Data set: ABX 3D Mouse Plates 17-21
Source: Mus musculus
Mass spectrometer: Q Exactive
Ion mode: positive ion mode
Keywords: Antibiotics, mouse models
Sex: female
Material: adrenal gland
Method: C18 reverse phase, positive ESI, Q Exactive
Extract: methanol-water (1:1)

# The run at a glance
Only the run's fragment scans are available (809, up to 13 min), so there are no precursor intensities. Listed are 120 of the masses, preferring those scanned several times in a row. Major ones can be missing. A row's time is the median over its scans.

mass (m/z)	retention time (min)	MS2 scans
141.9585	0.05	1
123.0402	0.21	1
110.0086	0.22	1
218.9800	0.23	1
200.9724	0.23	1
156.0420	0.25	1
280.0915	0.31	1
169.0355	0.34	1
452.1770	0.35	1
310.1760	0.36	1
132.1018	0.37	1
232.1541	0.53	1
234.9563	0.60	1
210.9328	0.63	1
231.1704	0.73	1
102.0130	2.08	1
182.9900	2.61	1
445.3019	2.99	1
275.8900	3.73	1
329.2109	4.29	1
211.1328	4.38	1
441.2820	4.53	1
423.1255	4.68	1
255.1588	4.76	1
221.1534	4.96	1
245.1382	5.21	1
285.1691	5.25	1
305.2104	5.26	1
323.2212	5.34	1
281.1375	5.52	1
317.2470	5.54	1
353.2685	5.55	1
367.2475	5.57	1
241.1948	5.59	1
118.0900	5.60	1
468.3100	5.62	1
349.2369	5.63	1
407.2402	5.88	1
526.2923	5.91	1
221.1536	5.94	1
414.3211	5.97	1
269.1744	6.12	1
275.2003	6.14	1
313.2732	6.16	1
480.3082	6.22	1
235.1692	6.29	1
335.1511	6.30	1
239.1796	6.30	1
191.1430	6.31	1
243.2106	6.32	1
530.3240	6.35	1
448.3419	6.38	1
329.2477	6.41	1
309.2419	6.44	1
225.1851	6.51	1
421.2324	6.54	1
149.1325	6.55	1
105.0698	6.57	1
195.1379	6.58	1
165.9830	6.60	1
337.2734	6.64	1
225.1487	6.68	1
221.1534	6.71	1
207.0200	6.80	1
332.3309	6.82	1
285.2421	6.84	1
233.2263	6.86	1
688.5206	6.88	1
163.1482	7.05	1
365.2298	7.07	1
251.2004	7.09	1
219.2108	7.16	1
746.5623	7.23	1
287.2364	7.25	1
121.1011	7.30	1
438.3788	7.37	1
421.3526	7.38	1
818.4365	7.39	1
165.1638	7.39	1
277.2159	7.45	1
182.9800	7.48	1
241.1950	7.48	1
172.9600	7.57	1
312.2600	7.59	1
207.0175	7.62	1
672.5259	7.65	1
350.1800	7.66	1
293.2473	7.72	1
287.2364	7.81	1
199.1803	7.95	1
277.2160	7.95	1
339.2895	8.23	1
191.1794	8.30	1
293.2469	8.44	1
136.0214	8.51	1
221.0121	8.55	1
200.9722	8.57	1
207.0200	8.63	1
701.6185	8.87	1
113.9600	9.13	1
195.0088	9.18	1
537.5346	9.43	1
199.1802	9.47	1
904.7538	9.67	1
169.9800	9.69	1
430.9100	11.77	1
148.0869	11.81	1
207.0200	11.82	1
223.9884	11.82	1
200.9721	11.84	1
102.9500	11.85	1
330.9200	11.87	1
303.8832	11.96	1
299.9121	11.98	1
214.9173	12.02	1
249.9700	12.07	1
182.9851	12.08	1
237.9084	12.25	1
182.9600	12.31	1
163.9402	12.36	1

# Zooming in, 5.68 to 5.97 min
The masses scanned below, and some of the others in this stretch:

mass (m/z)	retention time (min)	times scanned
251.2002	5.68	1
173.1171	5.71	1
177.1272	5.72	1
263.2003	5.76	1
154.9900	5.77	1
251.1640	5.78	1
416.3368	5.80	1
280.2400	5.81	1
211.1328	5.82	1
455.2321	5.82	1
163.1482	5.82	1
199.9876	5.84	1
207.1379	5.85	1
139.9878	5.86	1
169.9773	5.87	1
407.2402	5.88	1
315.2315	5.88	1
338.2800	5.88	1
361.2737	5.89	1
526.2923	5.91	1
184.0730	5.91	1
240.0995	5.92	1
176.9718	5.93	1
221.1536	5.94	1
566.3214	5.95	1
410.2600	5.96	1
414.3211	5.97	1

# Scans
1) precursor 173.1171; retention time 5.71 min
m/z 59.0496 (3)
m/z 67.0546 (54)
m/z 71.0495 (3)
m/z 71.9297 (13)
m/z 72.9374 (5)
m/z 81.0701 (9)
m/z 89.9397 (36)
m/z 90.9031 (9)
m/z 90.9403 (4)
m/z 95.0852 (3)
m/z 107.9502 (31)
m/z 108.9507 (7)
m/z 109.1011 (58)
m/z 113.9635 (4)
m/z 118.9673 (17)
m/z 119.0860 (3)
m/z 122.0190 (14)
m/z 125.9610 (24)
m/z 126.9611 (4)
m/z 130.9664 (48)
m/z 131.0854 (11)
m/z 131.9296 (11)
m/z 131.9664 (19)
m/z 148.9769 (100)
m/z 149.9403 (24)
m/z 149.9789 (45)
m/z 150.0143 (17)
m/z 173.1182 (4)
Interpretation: Likely formula C9H16O3 ([M+H]+, ion C9H17O3+). Some main peaks are unassigned, so the spectrum may be mixed.

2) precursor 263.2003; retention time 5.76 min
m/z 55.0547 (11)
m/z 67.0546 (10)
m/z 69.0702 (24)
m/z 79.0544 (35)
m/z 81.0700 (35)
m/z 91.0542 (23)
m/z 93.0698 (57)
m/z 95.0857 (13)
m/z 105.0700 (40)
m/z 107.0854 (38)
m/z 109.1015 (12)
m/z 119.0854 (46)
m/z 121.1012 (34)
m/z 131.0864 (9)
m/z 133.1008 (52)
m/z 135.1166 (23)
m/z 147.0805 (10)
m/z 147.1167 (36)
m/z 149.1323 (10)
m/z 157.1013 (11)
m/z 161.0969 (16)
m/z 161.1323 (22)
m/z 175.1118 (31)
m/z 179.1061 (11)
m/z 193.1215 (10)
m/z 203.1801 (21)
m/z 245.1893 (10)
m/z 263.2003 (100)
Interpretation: Tentatively the lipid FA 17:3;O (C17H28O3, [M+H-H2O]+).
Peaks: 263.2003 C17H27O2+ precursor | 245.1893 C17H25O+ | 203.1801 C15H23+ | 193.1215 C12H17O2+ | 179.1061 C11H15O2+ | 175.1118 C12H15O+ | 161.1323 C12H17+ | 161.0969 C11H13O+ | 149.1323 C11H17+ | 147.1167 C11H15+ | 147.0805 C10H11O+ | 135.1166 C10H15+ | 133.1008 C10H13+ | 131.0864 C10H11+ | 121.1012 C9H13+ | 119.0854 C9H11+ | 109.1015 C8H13+ | 107.0854 C8H11+ | 105.0700 C8H9+ | 95.0857 C7H11+ | 93.0698 C7H9+ | 91.0542 C7H7+ | 81.0700 C6H9+ | 79.0544 C6H7+ | 69.0702 C5H9+ | 67.0546 C5H7+ | 55.0547 C4H7+

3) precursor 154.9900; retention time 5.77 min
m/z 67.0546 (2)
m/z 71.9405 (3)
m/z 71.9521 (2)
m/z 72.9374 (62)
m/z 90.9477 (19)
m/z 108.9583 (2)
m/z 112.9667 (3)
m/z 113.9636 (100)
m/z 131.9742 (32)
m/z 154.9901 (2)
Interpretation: Reads as inorganic or metal-containing ion.

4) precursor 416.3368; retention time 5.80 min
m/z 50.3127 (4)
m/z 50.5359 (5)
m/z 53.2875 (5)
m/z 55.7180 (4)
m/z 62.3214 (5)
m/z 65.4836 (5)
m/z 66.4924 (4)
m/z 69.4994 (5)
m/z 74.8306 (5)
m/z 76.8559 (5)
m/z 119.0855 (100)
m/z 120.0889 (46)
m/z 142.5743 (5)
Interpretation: Ion formula C23H46NO5+; adduct and structure open. Likely class: Fatty Acyls. This scan alone may not settle the call.
Peaks: 119.0855 C9H11+

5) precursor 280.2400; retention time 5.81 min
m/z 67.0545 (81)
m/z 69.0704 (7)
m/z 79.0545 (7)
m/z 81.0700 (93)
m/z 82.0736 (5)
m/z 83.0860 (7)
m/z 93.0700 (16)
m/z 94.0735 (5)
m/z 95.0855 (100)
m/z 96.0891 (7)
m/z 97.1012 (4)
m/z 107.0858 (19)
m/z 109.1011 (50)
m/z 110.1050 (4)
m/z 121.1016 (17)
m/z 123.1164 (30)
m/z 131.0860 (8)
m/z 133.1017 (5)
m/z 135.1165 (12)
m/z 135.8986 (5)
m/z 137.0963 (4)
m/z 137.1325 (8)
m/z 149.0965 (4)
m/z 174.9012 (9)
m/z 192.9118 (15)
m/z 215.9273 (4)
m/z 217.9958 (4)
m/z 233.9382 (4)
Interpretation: Tentative composition C16H35KN+. Another ion of the same compound would help confirm this.

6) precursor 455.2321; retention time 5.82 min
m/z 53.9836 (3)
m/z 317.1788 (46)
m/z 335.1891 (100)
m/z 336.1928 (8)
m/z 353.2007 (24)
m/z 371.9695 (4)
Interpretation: Tentative formulas, best first: C20H41O7P2+, score 0.36; C21H35N4O5S+, score 0.12.

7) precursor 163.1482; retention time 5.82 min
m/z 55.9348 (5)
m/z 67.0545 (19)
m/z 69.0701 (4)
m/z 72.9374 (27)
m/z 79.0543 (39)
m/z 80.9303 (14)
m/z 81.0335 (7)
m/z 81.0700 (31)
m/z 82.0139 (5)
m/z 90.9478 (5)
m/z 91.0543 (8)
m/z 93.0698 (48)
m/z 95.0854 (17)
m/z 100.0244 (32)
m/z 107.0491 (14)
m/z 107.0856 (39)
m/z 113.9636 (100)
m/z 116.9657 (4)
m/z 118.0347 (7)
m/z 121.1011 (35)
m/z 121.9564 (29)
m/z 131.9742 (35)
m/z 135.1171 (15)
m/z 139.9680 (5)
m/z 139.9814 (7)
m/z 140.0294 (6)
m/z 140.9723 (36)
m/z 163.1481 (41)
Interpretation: Ion formula C12H19+; adduct and structure open.

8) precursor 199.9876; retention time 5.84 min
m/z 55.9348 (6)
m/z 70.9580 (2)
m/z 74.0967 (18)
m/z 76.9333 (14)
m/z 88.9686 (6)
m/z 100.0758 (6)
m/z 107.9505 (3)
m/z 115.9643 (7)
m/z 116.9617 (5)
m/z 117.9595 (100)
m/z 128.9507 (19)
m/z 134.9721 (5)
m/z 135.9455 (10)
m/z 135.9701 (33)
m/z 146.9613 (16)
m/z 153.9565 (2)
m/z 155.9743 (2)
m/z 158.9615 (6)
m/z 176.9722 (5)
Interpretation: Reads as inorganic or metal-containing ion.

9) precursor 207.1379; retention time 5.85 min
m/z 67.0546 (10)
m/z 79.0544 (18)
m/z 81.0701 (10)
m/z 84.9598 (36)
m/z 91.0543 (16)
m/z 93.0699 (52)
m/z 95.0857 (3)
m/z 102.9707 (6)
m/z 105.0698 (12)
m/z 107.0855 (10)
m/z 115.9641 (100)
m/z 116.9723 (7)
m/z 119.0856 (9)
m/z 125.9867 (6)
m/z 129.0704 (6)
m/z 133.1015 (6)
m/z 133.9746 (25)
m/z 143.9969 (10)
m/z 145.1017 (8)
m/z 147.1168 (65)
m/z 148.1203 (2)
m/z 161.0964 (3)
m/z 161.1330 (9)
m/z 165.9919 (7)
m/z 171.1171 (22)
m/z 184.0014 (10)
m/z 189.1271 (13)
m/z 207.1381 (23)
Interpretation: Tentative composition C13H19O2+.
Peaks: 207.1381 C13H19O2+ precursor | 189.1271 C13H17O+ | 171.1171 C13H15+ | 161.1330 C12H17+ | 147.1168 C11H15+ | 145.1017 C11H13+ | 133.1015 C10H13+ | 129.0704 C10H9+ | 119.0856 C9H11+ | 107.0855 C8H11+ | 105.0698 C8H9+ | 93.0699 C7H9+ | 91.0543 C7H7+ | 81.0701 C6H9+ | 79.0544 C6H7+ | 67.0546 C5H7+

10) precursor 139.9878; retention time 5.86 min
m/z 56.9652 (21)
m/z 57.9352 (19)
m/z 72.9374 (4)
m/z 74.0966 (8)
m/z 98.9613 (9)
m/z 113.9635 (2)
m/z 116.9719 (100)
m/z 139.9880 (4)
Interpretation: Reads as inorganic or metal-containing ion.

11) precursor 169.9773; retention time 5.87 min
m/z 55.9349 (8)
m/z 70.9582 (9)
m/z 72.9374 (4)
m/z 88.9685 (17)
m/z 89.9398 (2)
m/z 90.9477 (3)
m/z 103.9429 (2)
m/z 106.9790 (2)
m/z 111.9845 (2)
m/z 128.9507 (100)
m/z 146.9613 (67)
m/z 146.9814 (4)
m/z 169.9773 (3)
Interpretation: Reads as inorganic or metal-containing ion.

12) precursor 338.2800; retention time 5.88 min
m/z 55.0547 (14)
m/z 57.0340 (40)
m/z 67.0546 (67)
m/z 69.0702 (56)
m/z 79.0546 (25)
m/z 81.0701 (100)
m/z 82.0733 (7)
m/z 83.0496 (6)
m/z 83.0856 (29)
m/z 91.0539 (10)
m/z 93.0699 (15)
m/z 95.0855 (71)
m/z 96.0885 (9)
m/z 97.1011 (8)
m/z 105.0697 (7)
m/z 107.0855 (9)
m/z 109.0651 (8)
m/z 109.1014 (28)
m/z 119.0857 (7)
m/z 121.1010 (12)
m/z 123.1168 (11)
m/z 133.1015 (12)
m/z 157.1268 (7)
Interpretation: Small ions: 133.1015 C10H13+, 123.1168 C9H15+, 121.1010 C9H13+, 119.0857 C9H11+, 109.1014 C8H13+, 109.0651 C7H9O+, 107.0855 C8H11+, 105.0697 C8H9+, 97.1011 C7H13+, 95.0855 C7H11+, 93.0699 C7H9+, 91.0539 C7H7+, 83.0856 C6H11+, 83.0496 C5H7O+, 81.0701 C6H9+, 79.0546 C6H7+, 69.0702 C5H9+, 67.0546 C5H7+, 57.0340 C3H5O+, 55.0547 C4H7+.

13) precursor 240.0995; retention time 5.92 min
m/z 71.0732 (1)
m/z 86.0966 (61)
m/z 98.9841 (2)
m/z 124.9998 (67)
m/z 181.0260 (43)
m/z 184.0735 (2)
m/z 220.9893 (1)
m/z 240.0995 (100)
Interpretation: Tentatively C[N+](C)(C)CCOP(=O)(O)OCCC=O or a related isomer (C8H19NO5P, [M]+). Likely class: Organic phosphoric acids and derivatives.
Peaks: 240.0995 C8H19NO5P+ precursor | 181.0260 C5H10O5P+ | 124.9998 C2H6O4P+ | 86.0966 C5H12N+

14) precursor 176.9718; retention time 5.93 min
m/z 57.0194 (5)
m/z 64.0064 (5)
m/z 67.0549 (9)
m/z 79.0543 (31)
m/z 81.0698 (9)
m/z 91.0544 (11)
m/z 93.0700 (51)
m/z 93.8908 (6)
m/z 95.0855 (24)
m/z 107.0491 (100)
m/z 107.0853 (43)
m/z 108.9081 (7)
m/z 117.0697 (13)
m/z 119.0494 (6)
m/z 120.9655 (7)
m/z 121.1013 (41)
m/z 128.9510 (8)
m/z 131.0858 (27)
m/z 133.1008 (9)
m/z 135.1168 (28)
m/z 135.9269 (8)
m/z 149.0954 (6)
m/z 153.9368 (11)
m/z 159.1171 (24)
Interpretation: Reads as inorganic or metal-containing ion. This scan alone may not settle the call.

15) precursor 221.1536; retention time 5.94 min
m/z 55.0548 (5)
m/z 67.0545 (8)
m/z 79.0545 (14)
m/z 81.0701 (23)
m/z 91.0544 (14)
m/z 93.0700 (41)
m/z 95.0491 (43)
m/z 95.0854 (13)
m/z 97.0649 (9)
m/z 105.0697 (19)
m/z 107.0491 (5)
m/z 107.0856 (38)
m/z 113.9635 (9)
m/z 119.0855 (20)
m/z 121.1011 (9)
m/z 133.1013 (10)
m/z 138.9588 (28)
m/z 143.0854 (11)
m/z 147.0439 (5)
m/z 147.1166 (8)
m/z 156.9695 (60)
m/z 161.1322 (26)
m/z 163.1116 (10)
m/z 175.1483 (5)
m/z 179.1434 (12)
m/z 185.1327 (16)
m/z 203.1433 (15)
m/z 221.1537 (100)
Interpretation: Ion formula C14H21O2+; adduct and structure open.
Peaks: 221.1537 C14H21O2+ precursor | 203.1433 C14H19O+ | 185.1327 C14H17+ | 179.1434 C12H19O+ | 175.1483 C13H19+ | 163.1116 C11H15O+ | 161.1322 C12H17+ | 147.1166 C11H15+ | 143.0854 C11H11+ | 133.1013 C10H13+ | 121.1011 C9H13+ | 119.0855 C9H11+ | 107.0856 C8H11+ | 107.0491 C7H7O+ | 105.0697 C8H9+ | 97.0649 C6H9O+ | 95.0854 C7H11+ | 95.0491 C6H7O+ | 93.0700 C7H9+ | 91.0544 C7H7+ | 81.0701 C6H9+ | 79.0545 C6H7+ | 67.0545 C5H7+ | 55.0548 C4H7+

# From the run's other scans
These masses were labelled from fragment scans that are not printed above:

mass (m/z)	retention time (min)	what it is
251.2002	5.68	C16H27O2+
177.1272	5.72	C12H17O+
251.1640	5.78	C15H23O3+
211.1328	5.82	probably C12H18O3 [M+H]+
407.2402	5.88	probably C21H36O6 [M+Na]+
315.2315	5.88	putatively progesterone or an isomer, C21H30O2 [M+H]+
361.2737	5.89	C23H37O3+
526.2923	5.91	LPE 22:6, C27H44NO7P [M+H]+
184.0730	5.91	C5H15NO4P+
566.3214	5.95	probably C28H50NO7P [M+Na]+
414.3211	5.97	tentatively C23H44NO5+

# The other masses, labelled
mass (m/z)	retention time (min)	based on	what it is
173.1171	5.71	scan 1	probably C9H16O3 [M+H]+ (the spectrum may be mixed)
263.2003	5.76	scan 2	tentatively FA 17:3;O, C17H28O3 [M+H-H2O]+
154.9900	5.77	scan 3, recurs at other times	probably an inorganic or metal-containing ion (perhaps background, or a peak's tail)
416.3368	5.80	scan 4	probably C23H46NO5+
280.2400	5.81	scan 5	tentatively C16H35KN+
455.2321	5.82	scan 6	unknown
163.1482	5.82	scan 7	probably C12H19+
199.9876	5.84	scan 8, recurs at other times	probably an inorganic or metal-containing ion (perhaps background, or a peak's tail)
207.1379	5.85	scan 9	tentatively C13H19O2+
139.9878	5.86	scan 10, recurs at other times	probably an inorganic or metal-containing ion (perhaps background, or a peak's tail)
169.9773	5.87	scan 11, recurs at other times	probably an inorganic or metal-containing ion (perhaps background, or a peak's tail)
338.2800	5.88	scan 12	unknown
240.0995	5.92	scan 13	tentatively C[N+](C)(C)CCOP(=O)(O)OCCC=O or an isomer, C8H19NO5P [M]+
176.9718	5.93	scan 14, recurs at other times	probably an inorganic or metal-containing ion (perhaps background, or a peak's tail)
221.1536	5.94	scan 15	C14H21O2+
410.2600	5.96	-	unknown